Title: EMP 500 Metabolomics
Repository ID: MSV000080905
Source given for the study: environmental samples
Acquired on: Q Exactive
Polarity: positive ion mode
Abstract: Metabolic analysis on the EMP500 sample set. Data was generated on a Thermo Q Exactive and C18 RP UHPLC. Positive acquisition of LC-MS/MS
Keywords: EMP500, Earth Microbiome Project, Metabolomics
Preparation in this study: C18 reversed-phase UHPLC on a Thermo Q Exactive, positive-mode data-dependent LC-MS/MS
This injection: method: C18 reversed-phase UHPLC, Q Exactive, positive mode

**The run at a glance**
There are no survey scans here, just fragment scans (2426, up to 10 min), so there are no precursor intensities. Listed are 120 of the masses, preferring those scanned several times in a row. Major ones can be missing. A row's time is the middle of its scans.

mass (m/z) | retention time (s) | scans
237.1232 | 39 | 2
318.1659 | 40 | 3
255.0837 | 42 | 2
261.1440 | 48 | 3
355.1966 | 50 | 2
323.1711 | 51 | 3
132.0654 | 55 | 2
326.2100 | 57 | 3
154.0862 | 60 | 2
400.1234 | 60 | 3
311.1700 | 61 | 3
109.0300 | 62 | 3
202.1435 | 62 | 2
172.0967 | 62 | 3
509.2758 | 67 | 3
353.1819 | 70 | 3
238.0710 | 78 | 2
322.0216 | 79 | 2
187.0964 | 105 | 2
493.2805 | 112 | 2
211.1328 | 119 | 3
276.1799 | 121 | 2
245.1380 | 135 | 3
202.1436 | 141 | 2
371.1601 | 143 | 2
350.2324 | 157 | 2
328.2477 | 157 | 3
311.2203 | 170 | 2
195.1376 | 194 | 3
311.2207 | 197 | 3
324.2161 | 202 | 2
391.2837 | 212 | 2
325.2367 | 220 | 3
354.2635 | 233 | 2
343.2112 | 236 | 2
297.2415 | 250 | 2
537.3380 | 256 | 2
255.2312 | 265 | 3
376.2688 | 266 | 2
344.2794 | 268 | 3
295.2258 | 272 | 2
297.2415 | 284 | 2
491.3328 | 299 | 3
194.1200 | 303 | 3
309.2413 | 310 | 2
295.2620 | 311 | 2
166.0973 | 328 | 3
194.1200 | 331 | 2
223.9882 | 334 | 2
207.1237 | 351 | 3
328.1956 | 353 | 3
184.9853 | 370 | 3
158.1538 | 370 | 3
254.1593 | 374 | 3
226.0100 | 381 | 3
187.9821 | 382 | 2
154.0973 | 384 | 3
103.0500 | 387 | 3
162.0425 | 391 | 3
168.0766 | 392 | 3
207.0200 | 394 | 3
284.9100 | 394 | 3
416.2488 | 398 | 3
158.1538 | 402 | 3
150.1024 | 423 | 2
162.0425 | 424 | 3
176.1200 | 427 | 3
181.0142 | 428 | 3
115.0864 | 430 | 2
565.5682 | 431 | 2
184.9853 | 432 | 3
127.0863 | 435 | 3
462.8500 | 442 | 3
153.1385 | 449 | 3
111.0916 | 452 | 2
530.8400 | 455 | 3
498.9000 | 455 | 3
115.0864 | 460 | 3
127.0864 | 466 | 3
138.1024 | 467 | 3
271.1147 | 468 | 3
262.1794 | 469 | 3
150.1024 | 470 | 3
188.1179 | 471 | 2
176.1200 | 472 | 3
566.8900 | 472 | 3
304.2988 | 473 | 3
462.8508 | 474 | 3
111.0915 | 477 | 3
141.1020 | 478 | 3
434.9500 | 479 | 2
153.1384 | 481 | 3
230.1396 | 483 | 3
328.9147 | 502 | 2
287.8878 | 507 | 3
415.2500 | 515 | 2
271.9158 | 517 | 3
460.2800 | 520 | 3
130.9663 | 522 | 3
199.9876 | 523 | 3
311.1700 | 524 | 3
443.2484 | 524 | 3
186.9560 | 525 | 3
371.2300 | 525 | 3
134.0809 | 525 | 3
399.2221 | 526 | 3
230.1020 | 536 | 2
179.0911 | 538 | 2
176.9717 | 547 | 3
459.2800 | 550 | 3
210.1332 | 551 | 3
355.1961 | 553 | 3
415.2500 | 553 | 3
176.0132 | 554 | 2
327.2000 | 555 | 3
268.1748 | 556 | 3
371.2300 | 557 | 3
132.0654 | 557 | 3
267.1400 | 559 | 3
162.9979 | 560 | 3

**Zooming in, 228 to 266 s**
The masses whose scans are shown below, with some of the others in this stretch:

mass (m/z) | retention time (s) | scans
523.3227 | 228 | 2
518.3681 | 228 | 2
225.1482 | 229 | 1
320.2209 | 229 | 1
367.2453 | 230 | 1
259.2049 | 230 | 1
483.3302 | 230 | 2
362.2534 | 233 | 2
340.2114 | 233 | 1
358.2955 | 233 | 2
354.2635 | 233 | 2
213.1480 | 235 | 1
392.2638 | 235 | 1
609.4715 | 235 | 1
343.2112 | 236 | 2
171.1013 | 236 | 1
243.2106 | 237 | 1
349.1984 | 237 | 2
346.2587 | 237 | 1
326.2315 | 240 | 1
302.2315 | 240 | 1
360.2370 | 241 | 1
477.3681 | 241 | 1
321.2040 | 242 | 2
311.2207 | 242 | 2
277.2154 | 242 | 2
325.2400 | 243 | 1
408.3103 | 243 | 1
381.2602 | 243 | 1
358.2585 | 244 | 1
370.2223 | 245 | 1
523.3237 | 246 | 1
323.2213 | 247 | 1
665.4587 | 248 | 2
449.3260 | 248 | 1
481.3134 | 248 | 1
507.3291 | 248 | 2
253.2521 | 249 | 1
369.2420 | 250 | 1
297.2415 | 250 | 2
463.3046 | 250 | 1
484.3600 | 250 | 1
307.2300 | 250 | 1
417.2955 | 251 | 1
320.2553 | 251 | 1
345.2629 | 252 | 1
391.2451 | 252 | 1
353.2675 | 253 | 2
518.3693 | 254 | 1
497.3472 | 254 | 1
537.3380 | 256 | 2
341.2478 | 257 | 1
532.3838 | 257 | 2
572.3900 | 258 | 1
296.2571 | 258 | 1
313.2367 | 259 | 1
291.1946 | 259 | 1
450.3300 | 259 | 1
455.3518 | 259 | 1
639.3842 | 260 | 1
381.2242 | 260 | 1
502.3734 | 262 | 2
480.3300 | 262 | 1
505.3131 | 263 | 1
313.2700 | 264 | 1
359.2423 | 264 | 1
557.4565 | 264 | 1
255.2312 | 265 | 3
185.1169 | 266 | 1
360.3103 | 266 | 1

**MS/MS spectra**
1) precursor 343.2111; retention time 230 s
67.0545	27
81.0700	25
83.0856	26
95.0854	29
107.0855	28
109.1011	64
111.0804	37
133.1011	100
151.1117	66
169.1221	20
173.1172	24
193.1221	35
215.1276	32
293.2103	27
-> Composition C18H31O6+; not identified further. A better scan would help confirm this. (p = 0.91).
Peak formulas, by exact mass: m/z 67.0545 C5H7+ | m/z 81.0700 C6H9+ | m/z 83.0856 C6H11+ | m/z 95.0854 C7H11+ | m/z 107.0855 C8H11+ | m/z 109.1011 C8H13+ | m/z 111.0804 C7H11O+ | m/z 133.1011 C10H13+ | m/z 151.1117 C10H15O+ | m/z 169.1221 C10H17O2+ | m/z 173.1172 C9H17O3+ | m/z 193.1221 C12H17O2+ | m/z 215.1276 C11H19O4+

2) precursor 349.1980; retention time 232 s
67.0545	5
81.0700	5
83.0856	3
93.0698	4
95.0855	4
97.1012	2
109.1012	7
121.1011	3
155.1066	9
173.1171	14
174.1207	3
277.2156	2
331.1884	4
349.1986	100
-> Ion formula probably C18H30NaO5+. (p = 0.67).
Peak formulas, by exact mass: m/z 67.0545 C5H7+ | m/z 81.0700 C6H9+ | m/z 83.0856 C6H11+ | m/z 93.0698 C7H9+ | m/z 95.0855 C7H11+ | m/z 97.1012 C7H13+ | m/z 109.1012 C8H13+ | m/z 121.1011 C9H13+ | m/z 155.1066 C9H15O2+ | m/z 173.1171 C9H17O3+ | m/z 331.1884 C18H28NaO4+ | m/z 349.1986 C18H30NaO5+ precursor

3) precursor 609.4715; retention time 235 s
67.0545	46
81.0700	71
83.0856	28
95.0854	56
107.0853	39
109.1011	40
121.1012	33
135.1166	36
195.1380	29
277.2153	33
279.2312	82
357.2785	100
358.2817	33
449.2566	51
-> By mass alone: 135.1166 C10H15+, 121.1012 C9H13+, 109.1011 C8H13+, 107.0853 C8H11+, 95.0854 C7H11+, 83.0856 C6H11+, 81.0700 C6H9+, 67.0545 C5H7+.

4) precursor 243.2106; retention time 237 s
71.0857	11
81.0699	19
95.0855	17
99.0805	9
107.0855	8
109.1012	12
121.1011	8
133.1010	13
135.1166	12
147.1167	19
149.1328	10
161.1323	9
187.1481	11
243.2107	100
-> Composition C18H27+; not identified further. (p = 1.00).
Peak formulas, by exact mass: m/z 71.0857 C5H11+ | m/z 81.0699 C6H9+ | m/z 95.0855 C7H11+ | m/z 107.0855 C8H11+ | m/z 109.1012 C8H13+ | m/z 121.1011 C9H13+ | m/z 133.1010 C10H13+ | m/z 135.1166 C10H15+ | m/z 147.1167 C11H15+ | m/z 149.1328 C11H17+ | m/z 161.1323 C12H17+ | m/z 187.1481 C14H19+ | m/z 243.2107 C18H27+ precursor

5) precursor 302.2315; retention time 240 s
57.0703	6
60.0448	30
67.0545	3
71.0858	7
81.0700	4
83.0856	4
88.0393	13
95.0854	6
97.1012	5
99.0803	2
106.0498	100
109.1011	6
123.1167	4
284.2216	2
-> Neutral formula C16H31NO4 ([M+H]+); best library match Ser-C13:0, SMILES CCCCCCCCCCCCC(=O)NC(CO)C(=O)O. The spectrum does not place double bonds or branches.
Peak formulas, by exact mass: m/z 57.0703 C4H9+ | m/z 60.0448 C2H6NO+ | m/z 67.0545 C5H7+ | m/z 71.0858 C5H11+ | m/z 81.0700 C6H9+ | m/z 83.0856 C6H11+ | m/z 88.0393 C3H6NO2+ | m/z 95.0854 C7H11+ | m/z 97.1012 C7H13+ | m/z 99.0803 C6H11O+ | m/z 106.0498 C3H8NO3+ | m/z 109.1011 C8H13+ | m/z 123.1167 C9H15+ | m/z 284.2216 C16H30NO3+

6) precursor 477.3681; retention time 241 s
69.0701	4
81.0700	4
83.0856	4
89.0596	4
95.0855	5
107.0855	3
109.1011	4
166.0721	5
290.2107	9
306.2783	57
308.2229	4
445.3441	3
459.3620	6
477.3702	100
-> Ion formula probably C28H49N2O4+. (p = 0.80).
Peak formulas, by exact mass: m/z 69.0701 C5H9+ | m/z 81.0700 C6H9+ | m/z 83.0856 C6H11+ | m/z 95.0855 C7H11+ | m/z 107.0855 C8H11+ | m/z 109.1011 C8H13+ | m/z 290.2107 C18H28NO2+ | m/z 306.2783 C20H36NO+ | m/z 308.2229 C18H30NO3+ | m/z 445.3441 C27H45N2O3+ | m/z 477.3702 C28H49N2O4+ precursor

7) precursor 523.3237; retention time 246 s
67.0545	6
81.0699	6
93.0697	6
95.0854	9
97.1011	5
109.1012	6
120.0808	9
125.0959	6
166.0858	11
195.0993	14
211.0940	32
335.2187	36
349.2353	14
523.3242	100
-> By mass alone: 120.0808 C8H10N+, 109.1012 C8H13+, 97.1011 C7H13+, 95.0854 C7H11+, 93.0697 C7H9+, 81.0699 C6H9+, 67.0545 C5H7+. Often a marker: 120.0808 (phenylalanine immonium); isomers are possible.

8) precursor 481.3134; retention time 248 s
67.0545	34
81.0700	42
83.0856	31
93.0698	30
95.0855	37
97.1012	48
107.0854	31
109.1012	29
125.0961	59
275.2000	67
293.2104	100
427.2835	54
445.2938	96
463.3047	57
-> Composition C27H45O7+; not identified further. (p = 0.97).
Peak formulas, by exact mass: m/z 67.0545 C5H7+ | m/z 81.0700 C6H9+ | m/z 83.0856 C6H11+ | m/z 93.0698 C7H9+ | m/z 95.0855 C7H11+ | m/z 97.1012 C7H13+ | m/z 107.0854 C8H11+ | m/z 109.1012 C8H13+ | m/z 125.0961 C8H13O+ | m/z 275.2000 C18H27O2+ | m/z 293.2104 C18H29O3+ | m/z 427.2835 C27H39O4+ | m/z 445.2938 C27H41O5+ | m/z 463.3047 C27H43O6+

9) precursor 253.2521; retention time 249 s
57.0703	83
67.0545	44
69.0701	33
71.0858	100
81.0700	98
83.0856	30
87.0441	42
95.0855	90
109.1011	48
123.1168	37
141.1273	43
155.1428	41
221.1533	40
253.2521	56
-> Composition C17H33O+; not identified further. (p = 0.98).
Peak formulas, by exact mass: m/z 57.0703 C4H9+ | m/z 67.0545 C5H7+ | m/z 69.0701 C5H9+ | m/z 71.0858 C5H11+ | m/z 81.0700 C6H9+ | m/z 83.0856 C6H11+ | m/z 95.0855 C7H11+ | m/z 109.1011 C8H13+ | m/z 123.1168 C9H15+ | m/z 141.1273 C9H17O+ | m/z 155.1428 C10H19O+ | m/z 253.2521 C17H33O+ precursor

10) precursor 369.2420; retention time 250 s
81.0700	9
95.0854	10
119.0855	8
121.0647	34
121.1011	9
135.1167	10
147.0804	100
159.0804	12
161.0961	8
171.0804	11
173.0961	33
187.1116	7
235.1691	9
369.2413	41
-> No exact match. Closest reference: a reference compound, CC(CCCO)C1CCC2C3C(O)CC4=CC(=O)C=CC4(C)C3CCC12C ([M+H-2H2O]+ 337.2526), shifted by +31.9898 (+O2). (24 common, 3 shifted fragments) Ion formula C24H33O3+. The scaffold is a hypothesis.
Peak formulas, by exact mass: m/z 95.0854 C7H11+ | m/z 119.0855 C9H11+ | m/z 121.0647 C8H9O+ | m/z 121.1011 C9H13+ | m/z 135.1167 C10H15+ | m/z 147.0804 C10H11O+ | m/z 159.0804 C11H11O+ | m/z 161.0961 C11H13O+ | m/z 171.0804 C12H11O+ | m/z 173.0961 C12H13O+ | m/z 187.1116 C13H15O+ | m/z 235.1691 C15H23O2+ | m/z 369.2413 C24H33O3+ precursor

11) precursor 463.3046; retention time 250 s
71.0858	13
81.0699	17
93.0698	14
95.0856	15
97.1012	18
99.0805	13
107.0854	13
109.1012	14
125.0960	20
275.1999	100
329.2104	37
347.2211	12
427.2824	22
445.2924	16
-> Ion formula probably C27H43O6+. (p = 0.77).
Peak formulas, by exact mass: m/z 71.0858 C5H11+ | m/z 81.0699 C6H9+ | m/z 93.0698 C7H9+ | m/z 95.0856 C7H11+ | m/z 97.1012 C7H13+ | m/z 99.0805 C6H11O+ | m/z 107.0854 C8H11+ | m/z 109.1012 C8H13+ | m/z 125.0960 C8H13O+ | m/z 275.1999 C18H27O2+ | m/z 329.2104 C21H29O3+ | m/z 347.2211 C21H31O4+ | m/z 427.2824 C27H39O4+ | m/z 445.2924 C27H41O5+

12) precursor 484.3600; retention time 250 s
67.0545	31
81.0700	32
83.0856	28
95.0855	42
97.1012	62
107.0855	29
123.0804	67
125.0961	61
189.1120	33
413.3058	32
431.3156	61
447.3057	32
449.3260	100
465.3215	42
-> By mass alone: 107.0855 C8H11+, 97.1012 C7H13+, 95.0855 C7H11+, 83.0856 C6H11+, 81.0700 C6H9+, 67.0545 C5H7+. Candidate ion formulas, none certain: C27H50NO6+, score 0.23.

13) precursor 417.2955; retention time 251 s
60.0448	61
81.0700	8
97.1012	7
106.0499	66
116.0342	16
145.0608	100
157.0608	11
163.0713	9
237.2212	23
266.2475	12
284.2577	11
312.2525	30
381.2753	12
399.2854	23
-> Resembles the [M+H]+ spectrum of 3-hydroxyhexadecanoyl serine (CCCCCCCCCCCCCC(O)CC(=O)NC(CO)C(=O)O, m/z 360.2744); the precursor differs by +C2H3NO. 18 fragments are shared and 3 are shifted. Likely C21H40N2O6, observed as [M+H]+. The formula is firmer than the structure.
Peak formulas, by exact mass: m/z 60.0448 C2H6NO+ | m/z 81.0700 C6H9+ | m/z 97.1012 C7H13+ | m/z 106.0499 C3H8NO3+ | m/z 145.0608 C5H9N2O3+ | m/z 163.0713 C5H11N2O4+ | m/z 237.2212 C16H29O+ | m/z 381.2753 C21H37N2O4+ | m/z 399.2854 C21H39N2O5+

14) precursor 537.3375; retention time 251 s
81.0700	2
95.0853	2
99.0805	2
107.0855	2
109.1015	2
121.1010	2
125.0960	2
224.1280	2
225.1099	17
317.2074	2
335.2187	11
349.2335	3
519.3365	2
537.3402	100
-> Ion formula probably C28H50NaO8+. (p = 0.71).
Peak formulas, by exact mass: m/z 81.0700 C6H9+ | m/z 95.0853 C7H11+ | m/z 99.0805 C6H11O+ | m/z 107.0855 C8H11+ | m/z 109.1015 C8H13+ | m/z 121.1010 C9H13+ | m/z 125.0960 C8H13O+ | m/z 225.1099 C10H18NaO4+ | m/z 317.2074 C18H30NaO3+ | m/z 335.2187 C18H32NaO4+ | m/z 349.2335 C19H34NaO4+ | m/z 537.3402 C28H50NaO8+ precursor

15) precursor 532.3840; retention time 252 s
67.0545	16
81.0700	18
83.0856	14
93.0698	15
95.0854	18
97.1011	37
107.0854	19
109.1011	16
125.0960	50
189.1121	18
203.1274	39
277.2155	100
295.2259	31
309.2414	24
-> Likely formula C28H50O8 ([M+NH4]+, ion C28H54NO8+). (p = 0.88).
Peak formulas, by exact mass: m/z 67.0545 C5H7+ | m/z 81.0700 C6H9+ | m/z 83.0856 C6H11+ | m/z 93.0698 C7H9+ | m/z 95.0854 C7H11+ | m/z 97.1011 C7H13+ | m/z 107.0854 C8H11+ | m/z 109.1011 C8H13+ | m/z 125.0960 C8H13O+ | m/z 189.1121 C9H17O4+ | m/z 203.1274 C10H19O4+ | m/z 277.2155 C18H29O2+ | m/z 295.2259 C18H31O3+ | m/z 309.2414 C19H33O3+

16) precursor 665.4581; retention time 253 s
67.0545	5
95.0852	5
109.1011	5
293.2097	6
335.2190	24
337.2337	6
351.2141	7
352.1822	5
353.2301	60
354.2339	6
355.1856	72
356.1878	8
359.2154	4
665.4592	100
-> Ion formula probably C36H66NaO9+. A better scan would help confirm this. (p = 0.72).
Peak formulas, by exact mass: m/z 67.0545 C5H7+ | m/z 95.0852 C7H11+ | m/z 109.1011 C8H13+ | m/z 335.2190 C18H32NaO4+ | m/z 337.2337 C18H34NaO4+ | m/z 351.2141 C18H32NaO5+ | m/z 665.4592 C36H66NaO9+ precursor

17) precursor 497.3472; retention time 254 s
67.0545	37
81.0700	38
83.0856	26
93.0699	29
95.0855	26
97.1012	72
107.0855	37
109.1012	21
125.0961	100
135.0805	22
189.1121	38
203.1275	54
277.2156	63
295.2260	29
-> Comes out with scan 15, and the two masses fit one molecule, C28H50O8, as [M+NH4]+ there and [M+H-H2O]+ here. Without that clue: Candidate ion formulas, none certain: C28H49O7+, score 0.67. Top candidate: [M+H]+ of C28H48O7. Under C28H49O7+: peaks explained: 295.2260 C18H31O3+, 277.2156 C18H29O2+, 203.1275 C10H19O4+, 189.1121 C9H17O4+, 135.0805 C9H11O+, 125.0961 C8H13O+, 109.1012 C8H13+, 107.0855 C8H11+, 97.1012 C7H13+, 95.0855 C7H11+, 93.0699 C7H9+, 83.0856 C6H11+, 81.0700 C6H9+, 67.0545 C5H7+.

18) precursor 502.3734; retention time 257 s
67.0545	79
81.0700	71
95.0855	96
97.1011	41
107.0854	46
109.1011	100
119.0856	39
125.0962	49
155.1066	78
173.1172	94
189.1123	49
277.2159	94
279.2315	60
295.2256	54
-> Ion formula probably C27H52NO7+. A better scan would help confirm this. (p = 0.72).
Peak formulas, by exact mass: m/z 67.0545 C5H7+ | m/z 81.0700 C6H9+ | m/z 95.0855 C7H11+ | m/z 97.1011 C7H13+ | m/z 107.0854 C8H11+ | m/z 109.1011 C8H13+ | m/z 119.0856 C9H11+ | m/z 125.0962 C8H13O+ | m/z 155.1066 C9H15O2+ | m/z 173.1172 C9H17O3+ | m/z 189.1123 C9H17O4+ | m/z 279.2315 C18H31O2+ | m/z 295.2256 C18H31O3+

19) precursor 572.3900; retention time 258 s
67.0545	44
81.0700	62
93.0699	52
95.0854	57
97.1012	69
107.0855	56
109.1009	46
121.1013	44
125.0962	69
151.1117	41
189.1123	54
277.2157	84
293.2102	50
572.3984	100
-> By mass alone: 125.0962 C8H13O+, 121.1013 C9H13+, 109.1009 C8H13+, 107.0855 C8H11+, 97.1012 C7H13+, 95.0854 C7H11+, 93.0699 C7H9+, 81.0700 C6H9+, 67.0545 C5H7+. Candidate ion formulas, none certain: C29H54N3O8+, score 0.23.

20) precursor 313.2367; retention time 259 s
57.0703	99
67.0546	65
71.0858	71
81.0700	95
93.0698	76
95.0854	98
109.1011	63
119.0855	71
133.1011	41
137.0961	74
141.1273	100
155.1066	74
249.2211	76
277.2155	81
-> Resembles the [M+H-H2O]+ spectrum of 8-hydroxy-8-(3-octyloxiran-2-yl)octanoic acid (CCCCCCCCC1OC1C(O)CCCCCCC(=O)O, m/z 297.2424); the precursor differs by +O. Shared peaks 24, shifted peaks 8. That gives C18H33O4+. The link is tentative.
Peak formulas, by exact mass: m/z 57.0703 C4H9+ | m/z 67.0546 C5H7+ | m/z 71.0858 C5H11+ | m/z 81.0700 C6H9+ | m/z 93.0698 C7H9+ | m/z 95.0854 C7H11+ | m/z 109.1011 C8H13+ | m/z 119.0855 C9H11+ | m/z 137.0961 C9H13O+ | m/z 141.1273 C9H17O+ | m/z 249.2211 C17H29O+ | m/z 277.2155 C18H29O2+

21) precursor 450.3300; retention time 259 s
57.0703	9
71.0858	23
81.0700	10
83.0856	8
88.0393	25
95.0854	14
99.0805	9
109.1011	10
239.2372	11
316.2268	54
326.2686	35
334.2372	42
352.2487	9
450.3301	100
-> Candidate ion formulas, none certain: C25H44N3O4+, score 0.83; C23H45N3NaO4+, score 0.09. Top candidate: [M+H]+ of C25H43N3O4. Under C25H44N3O4+: assigned product ions: 352.2487 C20H34NO4+, 334.2372 C20H32NO3+, 326.2686 C19H36NO3+, 316.2268 C20H30NO2+, 239.2372 C16H31O+, 109.1011 C8H13+, 99.0805 C6H11O+, 95.0854 C7H11+, 88.0393 C3H6NO2+, 83.0856 C6H11+, 81.0700 C6H9+, 71.0858 C5H11+, 57.0703 C4H9+.

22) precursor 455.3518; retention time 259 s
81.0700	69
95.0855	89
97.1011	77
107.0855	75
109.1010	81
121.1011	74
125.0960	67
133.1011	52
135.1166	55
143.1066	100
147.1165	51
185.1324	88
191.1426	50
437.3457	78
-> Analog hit: Panaxatriol | CC1(C)CCCC(C)(C2CCC3(C)C2C(O)CC2C4(C)CCC(O)C(C)(C)C4C(O)CC23C)O1 | [M+H-H2O]+ | delta -4.0313 | -H4. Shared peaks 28, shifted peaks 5. Ion formula C30H47O3+. The formula is firmer than the structure.
Peak formulas, by exact mass: m/z 81.0700 C6H9+ | m/z 95.0855 C7H11+ | m/z 107.0855 C8H11+ | m/z 109.1010 C8H13+ | m/z 121.1011 C9H13+ | m/z 133.1011 C10H13+ | m/z 135.1166 C10H15+ | m/z 147.1165 C11H15+ | m/z 185.1324 C14H17+

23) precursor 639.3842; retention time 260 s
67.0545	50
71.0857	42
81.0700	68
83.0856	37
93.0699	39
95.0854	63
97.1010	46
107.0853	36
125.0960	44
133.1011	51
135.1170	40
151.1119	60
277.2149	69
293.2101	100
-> By mass alone: 151.1119 C10H15O+, 135.1170 C10H15+, 133.1011 C10H13+, 107.0853 C8H11+, 97.1010 C7H13+, 95.0854 C7H11+, 93.0699 C7H9+, 83.0856 C6H11+, 81.0700 C6H9+, 71.0857 C5H11+, 67.0545 C5H7+. Candidate ion formulas, none certain: C36H56NaO8+, score 0.14.

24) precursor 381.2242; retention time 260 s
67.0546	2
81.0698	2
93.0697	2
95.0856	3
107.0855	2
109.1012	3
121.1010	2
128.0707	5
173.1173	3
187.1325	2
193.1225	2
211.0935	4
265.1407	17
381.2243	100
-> Composition C19H34NaO6+; not identified further. Another ion of the same compound would help confirm this. (p = 0.97).
Peak formulas, by exact mass: m/z 67.0546 C5H7+ | m/z 81.0698 C6H9+ | m/z 93.0697 C7H9+ | m/z 95.0856 C7H11+ | m/z 107.0855 C8H11+ | m/z 109.1012 C8H13+ | m/z 121.1010 C9H13+ | m/z 173.1173 C9H17O3+ | m/z 187.1325 C10H19O3+ | m/z 193.1225 C12H17O2+ | m/z 211.0935 C9H16NaO4+ | m/z 265.1407 C13H22NaO4+ | m/z 381.2243 C19H34NaO6+ precursor

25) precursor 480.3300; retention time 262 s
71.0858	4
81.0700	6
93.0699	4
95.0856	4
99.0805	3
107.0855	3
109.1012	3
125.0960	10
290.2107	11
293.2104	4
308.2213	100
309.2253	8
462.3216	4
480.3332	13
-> Composition C27H46NO6+; not identified further. (p = 0.95).
Peak formulas, by exact mass: m/z 81.0700 C6H9+ | m/z 125.0960 C8H13O+ | m/z 290.2107 C18H28NO2+ | m/z 308.2213 C18H30NO3+ | m/z 462.3216 C27H44NO5+ | m/z 480.3332 C27H46NO6+ precursor

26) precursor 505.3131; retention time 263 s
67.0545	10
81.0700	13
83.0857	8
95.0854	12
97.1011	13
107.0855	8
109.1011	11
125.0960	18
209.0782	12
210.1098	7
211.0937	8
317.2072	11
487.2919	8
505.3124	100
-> [M+K]+ of C24H50O8; a weak lead is CCCCCCCCCCOCCOCCOCCOCCOCCOCCOCCO or something close to it. (p = 0.57). Class: Organooxygen compounds. Another ion of the same compound would help confirm this.
Peak formulas, by exact mass: m/z 67.0545 C5H7+ | m/z 81.0700 C6H9+ | m/z 83.0857 C6H11+ | m/z 95.0854 C7H11+ | m/z 97.1011 C7H13+ | m/z 107.0855 C8H11+ | m/z 109.1011 C8H13+ | m/z 125.0960 C8H13O+ | m/z 505.3124 C24H50KO8+ precursor

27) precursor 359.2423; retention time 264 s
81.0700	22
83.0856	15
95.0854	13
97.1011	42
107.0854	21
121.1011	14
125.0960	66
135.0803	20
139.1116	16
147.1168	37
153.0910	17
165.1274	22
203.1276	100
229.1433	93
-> Likely formula C19H34O6 ([M+H]+, ion C19H35O6+). (p = 0.93). Class: Fatty Acyls.
Peak formulas, by exact mass: m/z 81.0700 C6H9+ | m/z 83.0856 C6H11+ | m/z 95.0854 C7H11+ | m/z 97.1011 C7H13+ | m/z 107.0854 C8H11+ | m/z 121.1011 C9H13+ | m/z 125.0960 C8H13O+ | m/z 135.0803 C9H11O+ | m/z 139.1116 C9H15O+ | m/z 147.1168 C11H15+ | m/z 153.0910 C9H13O2+ | m/z 165.1274 C11H17O+ | m/z 203.1276 C10H19O4+ | m/z 229.1433 C12H21O4+

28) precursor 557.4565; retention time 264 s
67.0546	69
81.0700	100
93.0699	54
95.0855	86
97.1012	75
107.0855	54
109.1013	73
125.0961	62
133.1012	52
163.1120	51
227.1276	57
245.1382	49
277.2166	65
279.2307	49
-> Composition C36H61O4+; not identified further. (p = 1.00). Class: Fatty Acyls.
Peak formulas, by exact mass: m/z 67.0546 C5H7+ | m/z 81.0700 C6H9+ | m/z 93.0699 C7H9+ | m/z 95.0855 C7H11+ | m/z 97.1012 C7H13+ | m/z 107.0855 C8H11+ | m/z 109.1013 C8H13+ | m/z 125.0961 C8H13O+ | m/z 133.1012 C10H13+ | m/z 163.1120 C11H15O+ | m/z 227.1276 C12H19O4+ | m/z 277.2166 C18H29O2+ | m/z 279.2307 C18H31O2+

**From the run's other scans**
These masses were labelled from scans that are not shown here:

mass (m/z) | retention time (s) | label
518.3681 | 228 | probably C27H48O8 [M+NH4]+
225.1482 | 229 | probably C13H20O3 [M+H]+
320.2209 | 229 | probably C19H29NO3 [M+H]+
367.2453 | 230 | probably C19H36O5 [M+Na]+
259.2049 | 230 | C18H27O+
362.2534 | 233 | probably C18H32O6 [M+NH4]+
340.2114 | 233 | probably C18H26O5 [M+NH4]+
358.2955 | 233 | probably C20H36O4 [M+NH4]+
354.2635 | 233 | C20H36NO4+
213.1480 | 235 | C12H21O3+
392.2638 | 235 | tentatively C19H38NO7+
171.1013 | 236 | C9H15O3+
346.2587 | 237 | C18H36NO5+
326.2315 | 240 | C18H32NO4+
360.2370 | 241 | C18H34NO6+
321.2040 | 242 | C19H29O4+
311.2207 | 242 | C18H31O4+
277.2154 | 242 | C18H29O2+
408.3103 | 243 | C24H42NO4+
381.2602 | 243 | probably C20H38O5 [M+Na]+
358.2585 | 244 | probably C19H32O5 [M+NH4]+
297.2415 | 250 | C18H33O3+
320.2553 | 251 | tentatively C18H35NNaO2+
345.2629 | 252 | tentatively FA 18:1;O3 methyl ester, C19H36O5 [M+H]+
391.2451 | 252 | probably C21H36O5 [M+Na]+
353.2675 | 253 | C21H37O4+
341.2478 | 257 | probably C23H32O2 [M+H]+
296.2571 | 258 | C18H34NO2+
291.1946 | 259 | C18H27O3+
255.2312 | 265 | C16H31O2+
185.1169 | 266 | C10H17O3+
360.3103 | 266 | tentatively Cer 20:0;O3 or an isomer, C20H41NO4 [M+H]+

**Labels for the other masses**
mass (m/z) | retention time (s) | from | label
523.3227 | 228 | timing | probably [M+Na]+ of the molecule that gives 518.3681 (C27H48O8)
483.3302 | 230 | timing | probably [M+H-H2O]+ of the molecule that gives 518.3681 (C27H48O8)
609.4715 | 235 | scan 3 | unknown
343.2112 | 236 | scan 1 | probably C18H31O6+
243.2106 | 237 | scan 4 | C18H27+
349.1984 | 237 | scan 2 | tentatively C18H30NaO5+
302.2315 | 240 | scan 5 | putatively Ser-C13:0 or an isomer, C16H31NO4 [M+H]+
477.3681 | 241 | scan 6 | tentatively C28H49N2O4+
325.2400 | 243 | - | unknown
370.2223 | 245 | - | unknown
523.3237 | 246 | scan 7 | unknown
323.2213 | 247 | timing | probably [M+H-H2O]+ of the molecule that gives 358.2585 (C19H32O5)
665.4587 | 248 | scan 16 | tentatively C36H66NaO9+
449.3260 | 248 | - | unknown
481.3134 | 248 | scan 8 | C27H45O7+
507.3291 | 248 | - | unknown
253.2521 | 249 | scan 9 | C17H33O+
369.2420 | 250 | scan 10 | C24H33O3+
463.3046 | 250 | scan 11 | tentatively C27H43O6+
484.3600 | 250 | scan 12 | unknown
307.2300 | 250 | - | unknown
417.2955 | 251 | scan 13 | probably C21H40N2O6 [M+H]+
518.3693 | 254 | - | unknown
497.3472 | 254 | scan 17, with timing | probably [M+H-H2O]+ of the molecule that gives 532.3838 (C28H50O8)
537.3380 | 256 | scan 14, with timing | probably [M+Na]+ of the molecule that gives 532.3838 (C28H50O8)
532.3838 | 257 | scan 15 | probably C28H50O8 [M+NH4]+
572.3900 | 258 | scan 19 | unknown
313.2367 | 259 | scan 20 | C18H33O4+
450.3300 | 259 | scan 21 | unknown
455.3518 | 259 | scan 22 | C30H47O3+
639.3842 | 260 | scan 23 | unknown
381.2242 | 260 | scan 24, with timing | probably [M+Na]+ of the molecule that gives 359.2423 (C19H34O6)
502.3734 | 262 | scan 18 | tentatively C27H52NO7+
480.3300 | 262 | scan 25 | C27H46NO6+
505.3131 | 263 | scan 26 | tentatively CCCCCCCCCCOCCOCCOCCOCCOCCOCCOCCO or an isomer, C24H50O8 [M+K]+, usually a lab contaminant
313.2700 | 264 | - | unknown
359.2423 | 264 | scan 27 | probably C19H34O6 [M+H]+
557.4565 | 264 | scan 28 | C36H61O4+

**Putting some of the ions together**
- At 228 s, 3 masses probably come from one molecule, C27H48O8: 518.3681 [M+NH4]+, 523.3227 [M+Na]+ and 483.3302 [M+H-H2O]+.
- At 244 s, 2 masses probably come from one molecule, C19H32O5: 358.2585 [M+NH4]+ and 323.2213 [M+H-H2O]+.
- At 257 s, 3 masses probably come from one molecule, C28H50O8: 532.3838 [M+NH4]+, 537.3380 [M+Na]+ and 497.3472 [M+H-H2O]+.
- At 264 s, 2 masses probably come from one molecule, C19H34O6: 359.2423 [M+H]+ and 381.2242 [M+Na]+.